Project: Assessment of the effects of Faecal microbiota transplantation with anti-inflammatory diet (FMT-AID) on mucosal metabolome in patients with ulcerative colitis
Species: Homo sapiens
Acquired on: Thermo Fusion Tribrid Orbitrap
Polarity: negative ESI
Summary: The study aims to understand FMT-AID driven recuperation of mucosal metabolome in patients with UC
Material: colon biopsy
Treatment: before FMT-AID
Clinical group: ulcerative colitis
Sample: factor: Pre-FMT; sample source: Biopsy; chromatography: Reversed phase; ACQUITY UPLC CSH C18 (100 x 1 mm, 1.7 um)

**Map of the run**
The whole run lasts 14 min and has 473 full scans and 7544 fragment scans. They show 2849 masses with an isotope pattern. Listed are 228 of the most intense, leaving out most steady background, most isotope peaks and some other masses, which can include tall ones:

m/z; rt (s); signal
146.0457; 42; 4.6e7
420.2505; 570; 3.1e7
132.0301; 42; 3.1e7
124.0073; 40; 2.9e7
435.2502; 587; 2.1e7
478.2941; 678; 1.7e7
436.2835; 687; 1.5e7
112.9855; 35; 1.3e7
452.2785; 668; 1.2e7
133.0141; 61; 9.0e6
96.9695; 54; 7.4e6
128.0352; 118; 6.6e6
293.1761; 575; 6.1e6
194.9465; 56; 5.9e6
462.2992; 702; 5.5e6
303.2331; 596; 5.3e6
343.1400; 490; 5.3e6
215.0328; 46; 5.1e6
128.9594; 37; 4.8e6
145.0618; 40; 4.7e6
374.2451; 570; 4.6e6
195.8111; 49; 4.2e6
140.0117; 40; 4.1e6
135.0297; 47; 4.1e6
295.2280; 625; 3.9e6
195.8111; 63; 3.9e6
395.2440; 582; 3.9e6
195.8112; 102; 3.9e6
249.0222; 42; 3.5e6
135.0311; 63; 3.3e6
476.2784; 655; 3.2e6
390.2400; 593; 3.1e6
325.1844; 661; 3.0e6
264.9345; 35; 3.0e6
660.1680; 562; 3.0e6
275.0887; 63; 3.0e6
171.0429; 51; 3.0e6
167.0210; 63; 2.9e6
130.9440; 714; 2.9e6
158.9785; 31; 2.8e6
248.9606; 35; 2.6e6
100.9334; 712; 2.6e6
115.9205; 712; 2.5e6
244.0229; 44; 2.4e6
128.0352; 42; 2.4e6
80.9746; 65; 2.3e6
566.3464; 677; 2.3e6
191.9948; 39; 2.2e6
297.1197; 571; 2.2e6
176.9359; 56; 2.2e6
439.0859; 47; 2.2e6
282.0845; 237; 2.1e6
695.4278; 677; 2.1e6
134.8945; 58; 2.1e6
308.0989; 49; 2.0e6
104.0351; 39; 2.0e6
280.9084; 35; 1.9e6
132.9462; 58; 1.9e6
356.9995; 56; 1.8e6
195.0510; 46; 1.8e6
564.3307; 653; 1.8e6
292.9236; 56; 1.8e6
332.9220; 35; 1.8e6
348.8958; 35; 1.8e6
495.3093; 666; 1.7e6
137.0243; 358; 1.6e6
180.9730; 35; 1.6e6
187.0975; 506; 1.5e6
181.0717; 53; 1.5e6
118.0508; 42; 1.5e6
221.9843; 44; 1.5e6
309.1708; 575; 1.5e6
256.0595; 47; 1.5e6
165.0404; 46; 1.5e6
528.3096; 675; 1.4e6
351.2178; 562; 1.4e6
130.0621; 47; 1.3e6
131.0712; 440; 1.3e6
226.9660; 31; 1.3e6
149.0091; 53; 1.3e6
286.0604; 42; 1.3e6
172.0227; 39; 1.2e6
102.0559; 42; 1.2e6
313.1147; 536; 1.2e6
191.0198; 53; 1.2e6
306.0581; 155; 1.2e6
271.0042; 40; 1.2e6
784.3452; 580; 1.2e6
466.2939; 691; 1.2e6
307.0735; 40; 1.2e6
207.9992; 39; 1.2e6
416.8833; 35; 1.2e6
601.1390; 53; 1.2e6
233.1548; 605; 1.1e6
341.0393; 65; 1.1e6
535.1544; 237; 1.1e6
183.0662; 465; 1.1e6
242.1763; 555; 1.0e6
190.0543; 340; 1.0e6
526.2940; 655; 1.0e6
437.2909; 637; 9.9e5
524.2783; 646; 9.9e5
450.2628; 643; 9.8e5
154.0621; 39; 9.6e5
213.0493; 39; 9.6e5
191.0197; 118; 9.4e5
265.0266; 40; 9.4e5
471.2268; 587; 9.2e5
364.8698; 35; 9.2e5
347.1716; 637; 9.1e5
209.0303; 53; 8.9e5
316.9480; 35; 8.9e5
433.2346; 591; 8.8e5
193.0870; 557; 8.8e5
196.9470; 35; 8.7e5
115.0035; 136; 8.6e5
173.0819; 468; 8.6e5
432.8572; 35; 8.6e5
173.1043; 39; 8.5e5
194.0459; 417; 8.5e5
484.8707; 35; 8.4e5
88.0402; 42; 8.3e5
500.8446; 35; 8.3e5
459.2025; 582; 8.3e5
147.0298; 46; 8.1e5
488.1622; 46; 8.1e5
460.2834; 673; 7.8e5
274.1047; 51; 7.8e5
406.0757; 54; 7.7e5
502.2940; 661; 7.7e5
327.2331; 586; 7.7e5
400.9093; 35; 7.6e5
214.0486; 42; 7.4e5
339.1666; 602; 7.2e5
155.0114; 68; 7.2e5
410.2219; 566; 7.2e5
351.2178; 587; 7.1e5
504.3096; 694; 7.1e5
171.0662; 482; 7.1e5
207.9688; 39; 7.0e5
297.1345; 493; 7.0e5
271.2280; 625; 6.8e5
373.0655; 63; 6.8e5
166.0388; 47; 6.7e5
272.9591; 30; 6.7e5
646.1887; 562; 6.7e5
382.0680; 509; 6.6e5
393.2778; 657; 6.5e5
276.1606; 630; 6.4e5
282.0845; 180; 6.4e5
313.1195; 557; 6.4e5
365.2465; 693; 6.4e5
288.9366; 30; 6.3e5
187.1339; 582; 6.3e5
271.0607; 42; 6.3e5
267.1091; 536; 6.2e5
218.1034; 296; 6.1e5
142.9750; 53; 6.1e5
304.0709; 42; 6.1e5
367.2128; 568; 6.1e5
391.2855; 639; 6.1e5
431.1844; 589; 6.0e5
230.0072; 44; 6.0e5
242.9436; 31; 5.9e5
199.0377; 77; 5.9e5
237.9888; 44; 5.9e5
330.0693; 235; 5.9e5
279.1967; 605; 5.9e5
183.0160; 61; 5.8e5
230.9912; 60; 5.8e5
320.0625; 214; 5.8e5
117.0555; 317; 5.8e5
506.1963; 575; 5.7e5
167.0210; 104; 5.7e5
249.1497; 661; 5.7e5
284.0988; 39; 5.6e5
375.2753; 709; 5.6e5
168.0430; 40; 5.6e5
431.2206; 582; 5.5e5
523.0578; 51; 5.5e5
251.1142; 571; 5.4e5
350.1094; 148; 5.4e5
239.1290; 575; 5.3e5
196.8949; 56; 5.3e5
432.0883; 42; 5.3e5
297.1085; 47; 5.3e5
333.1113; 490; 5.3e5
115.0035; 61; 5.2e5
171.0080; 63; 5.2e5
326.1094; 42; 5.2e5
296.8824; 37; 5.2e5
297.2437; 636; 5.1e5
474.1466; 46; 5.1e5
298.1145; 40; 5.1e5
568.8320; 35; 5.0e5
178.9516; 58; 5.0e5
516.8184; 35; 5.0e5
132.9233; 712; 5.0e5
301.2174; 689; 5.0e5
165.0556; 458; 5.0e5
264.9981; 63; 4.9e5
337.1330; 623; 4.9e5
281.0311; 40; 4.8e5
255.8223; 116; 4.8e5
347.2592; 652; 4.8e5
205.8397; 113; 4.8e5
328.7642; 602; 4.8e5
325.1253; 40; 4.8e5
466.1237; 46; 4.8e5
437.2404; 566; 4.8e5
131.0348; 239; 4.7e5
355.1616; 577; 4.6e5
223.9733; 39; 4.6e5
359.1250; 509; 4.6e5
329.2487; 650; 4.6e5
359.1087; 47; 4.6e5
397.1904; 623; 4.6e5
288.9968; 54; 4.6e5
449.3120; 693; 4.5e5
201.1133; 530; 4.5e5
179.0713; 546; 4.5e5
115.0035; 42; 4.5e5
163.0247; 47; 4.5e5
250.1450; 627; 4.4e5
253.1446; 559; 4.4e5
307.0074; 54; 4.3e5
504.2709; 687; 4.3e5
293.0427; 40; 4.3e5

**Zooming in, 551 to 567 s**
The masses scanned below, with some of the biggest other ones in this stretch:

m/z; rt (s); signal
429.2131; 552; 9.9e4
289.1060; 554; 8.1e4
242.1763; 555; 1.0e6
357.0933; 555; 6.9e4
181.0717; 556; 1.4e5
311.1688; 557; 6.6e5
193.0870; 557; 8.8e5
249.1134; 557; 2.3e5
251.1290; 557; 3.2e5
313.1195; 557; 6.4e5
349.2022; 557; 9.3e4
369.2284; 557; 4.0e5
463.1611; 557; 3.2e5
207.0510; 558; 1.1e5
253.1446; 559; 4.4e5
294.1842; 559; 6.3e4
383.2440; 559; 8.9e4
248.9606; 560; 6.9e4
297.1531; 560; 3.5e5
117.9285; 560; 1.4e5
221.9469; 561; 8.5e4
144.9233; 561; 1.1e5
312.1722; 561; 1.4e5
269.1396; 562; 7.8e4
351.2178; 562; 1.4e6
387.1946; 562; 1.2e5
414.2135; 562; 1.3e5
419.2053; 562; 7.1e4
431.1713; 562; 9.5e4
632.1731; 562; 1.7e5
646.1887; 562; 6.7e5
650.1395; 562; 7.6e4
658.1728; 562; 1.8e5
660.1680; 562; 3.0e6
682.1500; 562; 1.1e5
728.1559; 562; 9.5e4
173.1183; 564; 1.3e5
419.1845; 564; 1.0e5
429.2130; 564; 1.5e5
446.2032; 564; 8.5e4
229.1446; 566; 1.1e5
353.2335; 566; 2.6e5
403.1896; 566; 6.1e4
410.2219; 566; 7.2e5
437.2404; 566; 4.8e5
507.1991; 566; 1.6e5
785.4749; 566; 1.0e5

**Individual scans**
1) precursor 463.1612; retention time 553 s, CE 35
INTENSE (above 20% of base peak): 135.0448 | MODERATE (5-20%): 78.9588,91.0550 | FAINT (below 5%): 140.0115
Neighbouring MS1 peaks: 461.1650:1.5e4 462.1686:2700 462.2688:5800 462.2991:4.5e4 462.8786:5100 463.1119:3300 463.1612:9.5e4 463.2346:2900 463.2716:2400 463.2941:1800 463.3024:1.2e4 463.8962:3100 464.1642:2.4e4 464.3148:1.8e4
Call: Assigned product ions: 135.0448 C8H7O2-, 91.0550 C7H7-. Composition C23H27O10-; not identified further.

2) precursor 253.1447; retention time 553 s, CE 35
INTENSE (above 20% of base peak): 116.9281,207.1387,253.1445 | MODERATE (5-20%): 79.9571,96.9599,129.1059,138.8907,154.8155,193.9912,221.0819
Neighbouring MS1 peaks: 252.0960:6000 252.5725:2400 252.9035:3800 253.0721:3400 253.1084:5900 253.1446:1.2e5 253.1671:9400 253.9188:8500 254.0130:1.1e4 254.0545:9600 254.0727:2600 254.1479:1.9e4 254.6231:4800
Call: Composition C14H21O4-; not identified further.

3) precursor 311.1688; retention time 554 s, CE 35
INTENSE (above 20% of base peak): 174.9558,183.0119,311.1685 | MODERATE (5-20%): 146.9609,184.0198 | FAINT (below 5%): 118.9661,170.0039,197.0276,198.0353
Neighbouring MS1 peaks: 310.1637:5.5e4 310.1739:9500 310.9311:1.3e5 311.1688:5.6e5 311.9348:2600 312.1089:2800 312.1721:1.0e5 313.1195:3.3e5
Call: Likely formula C17H28O3S ([M-H]-, ion C17H27O3S-). Likely class: Benzene and substituted derivatives.
Possible structures for C17H28O3S [M-H]- (probability):
- 0.12 4-undecan-3-ylbenzenesulfonic acid, CCCCCCCCC(CC)c1ccc(S(=O)(=O)O)cc1
- 0.11 4-undecan-6-ylbenzenesulfonic acid, CCCCCC(CCCCC)c1ccc(S(=O)(=O)O)cc1
- 0.06 4-undecan-2-ylbenzenesulfonic acid, CCCCCCCCCC(C)c1ccc(S(=O)(=O)O)cc1
- 0.05 C11-LAS, CCCCCCC(CCCC)c1ccc(S(=O)(=O)O)cc1
- 0.66 not listed

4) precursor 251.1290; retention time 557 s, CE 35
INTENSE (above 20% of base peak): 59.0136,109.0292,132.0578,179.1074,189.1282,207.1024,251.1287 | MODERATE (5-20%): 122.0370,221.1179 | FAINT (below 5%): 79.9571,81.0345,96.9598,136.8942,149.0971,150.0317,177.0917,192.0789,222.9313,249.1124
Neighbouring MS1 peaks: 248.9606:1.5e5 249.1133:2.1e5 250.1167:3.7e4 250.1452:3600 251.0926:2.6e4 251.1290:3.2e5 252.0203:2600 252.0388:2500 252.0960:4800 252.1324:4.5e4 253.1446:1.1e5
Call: Assigned ions: 221.1179 C13H17O3-, 207.1024 C12H15O3-, 189.1282 C13H17O-, 179.1074 C11H15O2-, 109.0292 C6H5O2-, 59.0136 C2H3O2-. Composition C14H19O4-; not identified further.

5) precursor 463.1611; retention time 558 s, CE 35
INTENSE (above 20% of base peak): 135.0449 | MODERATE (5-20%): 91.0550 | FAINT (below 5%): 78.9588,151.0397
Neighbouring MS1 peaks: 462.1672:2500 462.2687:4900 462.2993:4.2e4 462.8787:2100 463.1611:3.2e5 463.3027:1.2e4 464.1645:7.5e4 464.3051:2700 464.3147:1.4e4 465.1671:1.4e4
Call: Fragments: 135.0449 C8H7O2-, 91.0550 C7H7-. Composition C23H27O10-; not identified further. Likely class: Benzene and substituted derivatives.

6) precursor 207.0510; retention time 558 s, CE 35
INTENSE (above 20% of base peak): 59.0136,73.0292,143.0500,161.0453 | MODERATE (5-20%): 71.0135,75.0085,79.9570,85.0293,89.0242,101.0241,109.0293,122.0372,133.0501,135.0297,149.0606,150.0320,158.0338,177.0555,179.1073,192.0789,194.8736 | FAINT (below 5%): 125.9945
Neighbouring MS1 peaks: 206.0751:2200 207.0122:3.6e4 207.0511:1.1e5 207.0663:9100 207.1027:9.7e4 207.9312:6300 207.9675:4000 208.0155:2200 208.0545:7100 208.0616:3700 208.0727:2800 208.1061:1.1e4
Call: Peaks explained: 161.0453 C6H9O5-, 101.0241 C4H5O3-, 73.0292 C3H5O2-, 59.0136 C2H3O2-. Composition C7H11O7-; not identified further.

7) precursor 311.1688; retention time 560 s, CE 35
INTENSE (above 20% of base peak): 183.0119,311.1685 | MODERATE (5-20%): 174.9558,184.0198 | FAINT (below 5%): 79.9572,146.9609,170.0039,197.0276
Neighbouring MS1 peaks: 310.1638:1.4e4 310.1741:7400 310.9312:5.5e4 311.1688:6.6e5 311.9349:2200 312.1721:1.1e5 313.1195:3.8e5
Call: Likely formula C17H28O3S ([M-H]-, ion C17H27O3S-).
Possible structures for C17H28O3S [M-H]- (probability):
- 0.12 4-undecan-3-ylbenzenesulfonic acid, CCCCCCCCC(CC)c1ccc(S(=O)(=O)O)cc1
- 0.11 4-undecan-6-ylbenzenesulfonic acid, CCCCCC(CCCCC)c1ccc(S(=O)(=O)O)cc1
- 0.06 4-undecan-2-ylbenzenesulfonic acid, CCCCCCCCCC(C)c1ccc(S(=O)(=O)O)cc1
- 0.05 C11-LAS, CCCCCCC(CCCC)c1ccc(S(=O)(=O)O)cc1
- 0.66 not listed

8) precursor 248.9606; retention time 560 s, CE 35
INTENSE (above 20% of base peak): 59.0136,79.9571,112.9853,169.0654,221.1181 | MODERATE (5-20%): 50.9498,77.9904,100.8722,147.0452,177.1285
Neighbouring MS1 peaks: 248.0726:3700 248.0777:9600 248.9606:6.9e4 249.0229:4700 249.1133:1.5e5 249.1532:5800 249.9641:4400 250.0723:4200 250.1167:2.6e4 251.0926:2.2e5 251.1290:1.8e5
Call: Probably not a sample metabolite as such: salt cluster ion, C4H2O6F3Na2-. The spectrum may be mixed.

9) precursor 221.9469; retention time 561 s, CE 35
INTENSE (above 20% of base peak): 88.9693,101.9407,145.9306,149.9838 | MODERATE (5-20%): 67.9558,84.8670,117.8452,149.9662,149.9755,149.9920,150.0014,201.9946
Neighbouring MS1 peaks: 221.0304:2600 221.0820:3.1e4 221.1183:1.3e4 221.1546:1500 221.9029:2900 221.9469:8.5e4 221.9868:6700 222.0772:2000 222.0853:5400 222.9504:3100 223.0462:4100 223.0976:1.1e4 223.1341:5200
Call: Reads as inorganic or metal-containing ion.

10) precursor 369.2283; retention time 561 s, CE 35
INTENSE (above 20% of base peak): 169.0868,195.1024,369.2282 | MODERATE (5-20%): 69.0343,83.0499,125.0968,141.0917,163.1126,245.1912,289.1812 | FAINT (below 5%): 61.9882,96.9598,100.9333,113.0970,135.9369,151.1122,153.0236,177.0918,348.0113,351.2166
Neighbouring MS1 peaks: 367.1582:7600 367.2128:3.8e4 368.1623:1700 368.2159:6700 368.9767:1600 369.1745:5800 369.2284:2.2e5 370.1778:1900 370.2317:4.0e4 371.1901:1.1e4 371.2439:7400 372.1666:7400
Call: Assigned product ions: 195.1024 C11H15O3-, 169.0868 C9H13O3-, 125.0968 C8H13O-. Putatively TXB2 (C20H34O6, [M-H]-): CCCCCC(O)C=CC1OC(O)CC(O)C1CC=CCCCC(=O)O

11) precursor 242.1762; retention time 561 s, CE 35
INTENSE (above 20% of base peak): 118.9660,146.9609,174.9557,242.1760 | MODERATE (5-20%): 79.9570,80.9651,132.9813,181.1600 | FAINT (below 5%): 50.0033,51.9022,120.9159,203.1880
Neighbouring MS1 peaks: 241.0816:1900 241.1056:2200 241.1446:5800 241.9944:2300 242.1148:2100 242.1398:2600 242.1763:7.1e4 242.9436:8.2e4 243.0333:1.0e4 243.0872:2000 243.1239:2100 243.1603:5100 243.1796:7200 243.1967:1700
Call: Assigned product ions: 181.1600 C12H21O-, 50.0033 C3N-. Likely formula C13H25NO3 ([M-H]-, ion C13H24NO3-). Much of the strong signal is not assigned to this ion.

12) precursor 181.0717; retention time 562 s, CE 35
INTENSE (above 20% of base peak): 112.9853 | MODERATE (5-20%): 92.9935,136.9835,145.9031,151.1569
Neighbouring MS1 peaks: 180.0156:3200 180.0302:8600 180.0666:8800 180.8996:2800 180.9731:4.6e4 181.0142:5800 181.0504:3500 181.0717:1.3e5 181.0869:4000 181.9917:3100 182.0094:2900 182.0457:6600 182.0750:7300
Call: Tentative composition C6H13O6-. A better scan would help confirm this. Much of the strong signal is not assigned to this ion.

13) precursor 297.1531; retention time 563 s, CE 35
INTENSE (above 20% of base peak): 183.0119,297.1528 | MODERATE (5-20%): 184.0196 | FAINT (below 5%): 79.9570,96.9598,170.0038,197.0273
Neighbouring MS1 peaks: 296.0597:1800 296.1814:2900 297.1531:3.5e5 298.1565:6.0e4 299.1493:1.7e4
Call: Composition C16H25O3S-; not identified further.

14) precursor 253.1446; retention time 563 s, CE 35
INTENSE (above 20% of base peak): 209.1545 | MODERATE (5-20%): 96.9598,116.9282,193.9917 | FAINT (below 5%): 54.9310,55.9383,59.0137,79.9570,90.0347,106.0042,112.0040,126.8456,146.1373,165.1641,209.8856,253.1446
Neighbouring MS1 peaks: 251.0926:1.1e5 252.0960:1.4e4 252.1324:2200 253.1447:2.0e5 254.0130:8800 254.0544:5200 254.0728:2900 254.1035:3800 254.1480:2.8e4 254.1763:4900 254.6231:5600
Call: Composition C14H21O4-; not identified further.

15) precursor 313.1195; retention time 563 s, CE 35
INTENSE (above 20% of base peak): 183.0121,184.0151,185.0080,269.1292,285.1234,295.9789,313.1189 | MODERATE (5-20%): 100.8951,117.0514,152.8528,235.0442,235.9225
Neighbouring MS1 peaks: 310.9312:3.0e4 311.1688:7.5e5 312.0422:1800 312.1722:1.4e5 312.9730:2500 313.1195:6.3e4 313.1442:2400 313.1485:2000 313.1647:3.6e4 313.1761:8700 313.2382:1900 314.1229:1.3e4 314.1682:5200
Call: Losses from the precursor: CO to 285.1234, CO2 to 269.1292. Composition C17H17N2O4-; not identified further. A better scan would help confirm this.

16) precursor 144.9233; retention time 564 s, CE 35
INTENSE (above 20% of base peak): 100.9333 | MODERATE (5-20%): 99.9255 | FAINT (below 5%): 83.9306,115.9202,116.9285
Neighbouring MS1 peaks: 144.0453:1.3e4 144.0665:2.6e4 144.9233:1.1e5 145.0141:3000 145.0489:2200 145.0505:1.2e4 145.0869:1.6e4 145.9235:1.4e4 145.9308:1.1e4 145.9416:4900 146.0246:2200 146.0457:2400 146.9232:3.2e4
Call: Reads as inorganic or metal-containing ion.

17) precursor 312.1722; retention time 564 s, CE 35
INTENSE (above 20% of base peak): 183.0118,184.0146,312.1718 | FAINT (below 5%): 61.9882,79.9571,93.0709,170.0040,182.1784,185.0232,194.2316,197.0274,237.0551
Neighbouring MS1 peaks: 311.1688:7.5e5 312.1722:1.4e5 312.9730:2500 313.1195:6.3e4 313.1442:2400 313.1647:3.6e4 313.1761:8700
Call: Composition C17H27O3S-; not identified further. Likely class: Benzene and substituted derivatives. The selected precursor is its M+1 isotope peak.

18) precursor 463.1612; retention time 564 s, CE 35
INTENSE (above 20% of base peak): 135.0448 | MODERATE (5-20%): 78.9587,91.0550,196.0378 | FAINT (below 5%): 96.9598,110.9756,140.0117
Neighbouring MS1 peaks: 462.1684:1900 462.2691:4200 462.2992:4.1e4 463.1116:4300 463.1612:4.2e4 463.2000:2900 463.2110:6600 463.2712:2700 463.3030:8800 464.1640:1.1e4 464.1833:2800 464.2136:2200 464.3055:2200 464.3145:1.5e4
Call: Assigned ions: 135.0448 C8H7O2-, 91.0550 C7H7-. Composition C23H27O10-; not identified further.

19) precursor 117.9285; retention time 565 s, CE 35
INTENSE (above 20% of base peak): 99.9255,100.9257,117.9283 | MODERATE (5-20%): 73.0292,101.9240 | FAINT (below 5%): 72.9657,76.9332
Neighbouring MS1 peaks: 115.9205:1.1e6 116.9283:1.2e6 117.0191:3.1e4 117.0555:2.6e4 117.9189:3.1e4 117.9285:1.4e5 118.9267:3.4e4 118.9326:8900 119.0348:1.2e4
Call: Reads as inorganic or metal-containing ion.

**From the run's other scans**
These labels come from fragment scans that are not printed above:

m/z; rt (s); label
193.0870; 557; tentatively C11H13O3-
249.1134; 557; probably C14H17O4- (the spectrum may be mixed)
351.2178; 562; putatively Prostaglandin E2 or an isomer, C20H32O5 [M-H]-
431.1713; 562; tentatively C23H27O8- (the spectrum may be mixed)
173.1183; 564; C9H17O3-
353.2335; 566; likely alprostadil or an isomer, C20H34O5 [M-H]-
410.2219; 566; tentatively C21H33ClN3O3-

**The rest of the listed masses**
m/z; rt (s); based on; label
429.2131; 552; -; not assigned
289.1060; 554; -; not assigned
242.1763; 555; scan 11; probably C13H25NO3 [M-H]- (the spectrum may be mixed)
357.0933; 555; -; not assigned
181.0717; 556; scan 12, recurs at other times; tentatively C6H13O6- (the spectrum may be mixed) (perhaps background, or a peak's tail)
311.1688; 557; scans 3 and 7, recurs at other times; probably C17H28O3S [M-H]- (perhaps background, or a peak's tail)
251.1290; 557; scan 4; C14H19O4-
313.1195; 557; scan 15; probably C17H17N2O4-
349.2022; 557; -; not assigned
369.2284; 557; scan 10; putatively TXB2, C20H34O6 [M-H]-
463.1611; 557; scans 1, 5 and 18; C23H27O10-
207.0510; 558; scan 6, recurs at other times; C7H11O7- (perhaps background, or a peak's tail)
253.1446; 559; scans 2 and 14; C14H21O4-
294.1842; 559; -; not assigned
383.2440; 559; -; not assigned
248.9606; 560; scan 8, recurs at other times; probably a salt cluster ion (perhaps background, or a peak's tail)
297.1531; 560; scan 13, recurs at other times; C16H25O3S- (perhaps background, or a peak's tail)
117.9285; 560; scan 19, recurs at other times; probably an inorganic or metal-containing ion (perhaps background, or a peak's tail)
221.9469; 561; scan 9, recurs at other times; probably an inorganic or metal-containing ion (perhaps background, or a peak's tail)
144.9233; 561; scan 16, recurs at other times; probably an inorganic or metal-containing ion (perhaps background, or a peak's tail)
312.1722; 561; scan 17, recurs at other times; perhaps an isotope peak of C17H27O3S- (perhaps background, or a peak's tail)
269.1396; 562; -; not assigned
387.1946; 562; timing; probably [M+Cl]- of the molecule that gives 351.2178 (putatively Prostaglandin E2 or an isomer)
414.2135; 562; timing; probably [M+NO3]- of the molecule that gives 351.2178 (putatively Prostaglandin E2 or an isomer)
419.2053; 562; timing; probably [M-H+HCOONa]- of the molecule that gives 351.2178 (putatively Prostaglandin E2 or an isomer)
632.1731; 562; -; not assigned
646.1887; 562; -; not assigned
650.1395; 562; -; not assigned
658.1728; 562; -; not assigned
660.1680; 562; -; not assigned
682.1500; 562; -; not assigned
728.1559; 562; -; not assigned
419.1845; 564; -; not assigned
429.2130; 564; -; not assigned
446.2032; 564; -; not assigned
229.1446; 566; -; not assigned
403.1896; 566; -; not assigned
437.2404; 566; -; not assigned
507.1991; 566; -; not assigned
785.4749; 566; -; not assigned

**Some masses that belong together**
- At 562 s, 4 masses probably come from one molecule, putatively Prostaglandin E2 or an isomer (C20H32O5): 351.2178 [M-H]-, 387.1946 [M+Cl]-, 414.2135 [M+NO3]- and 419.2053 [M-H+HCOONa]-.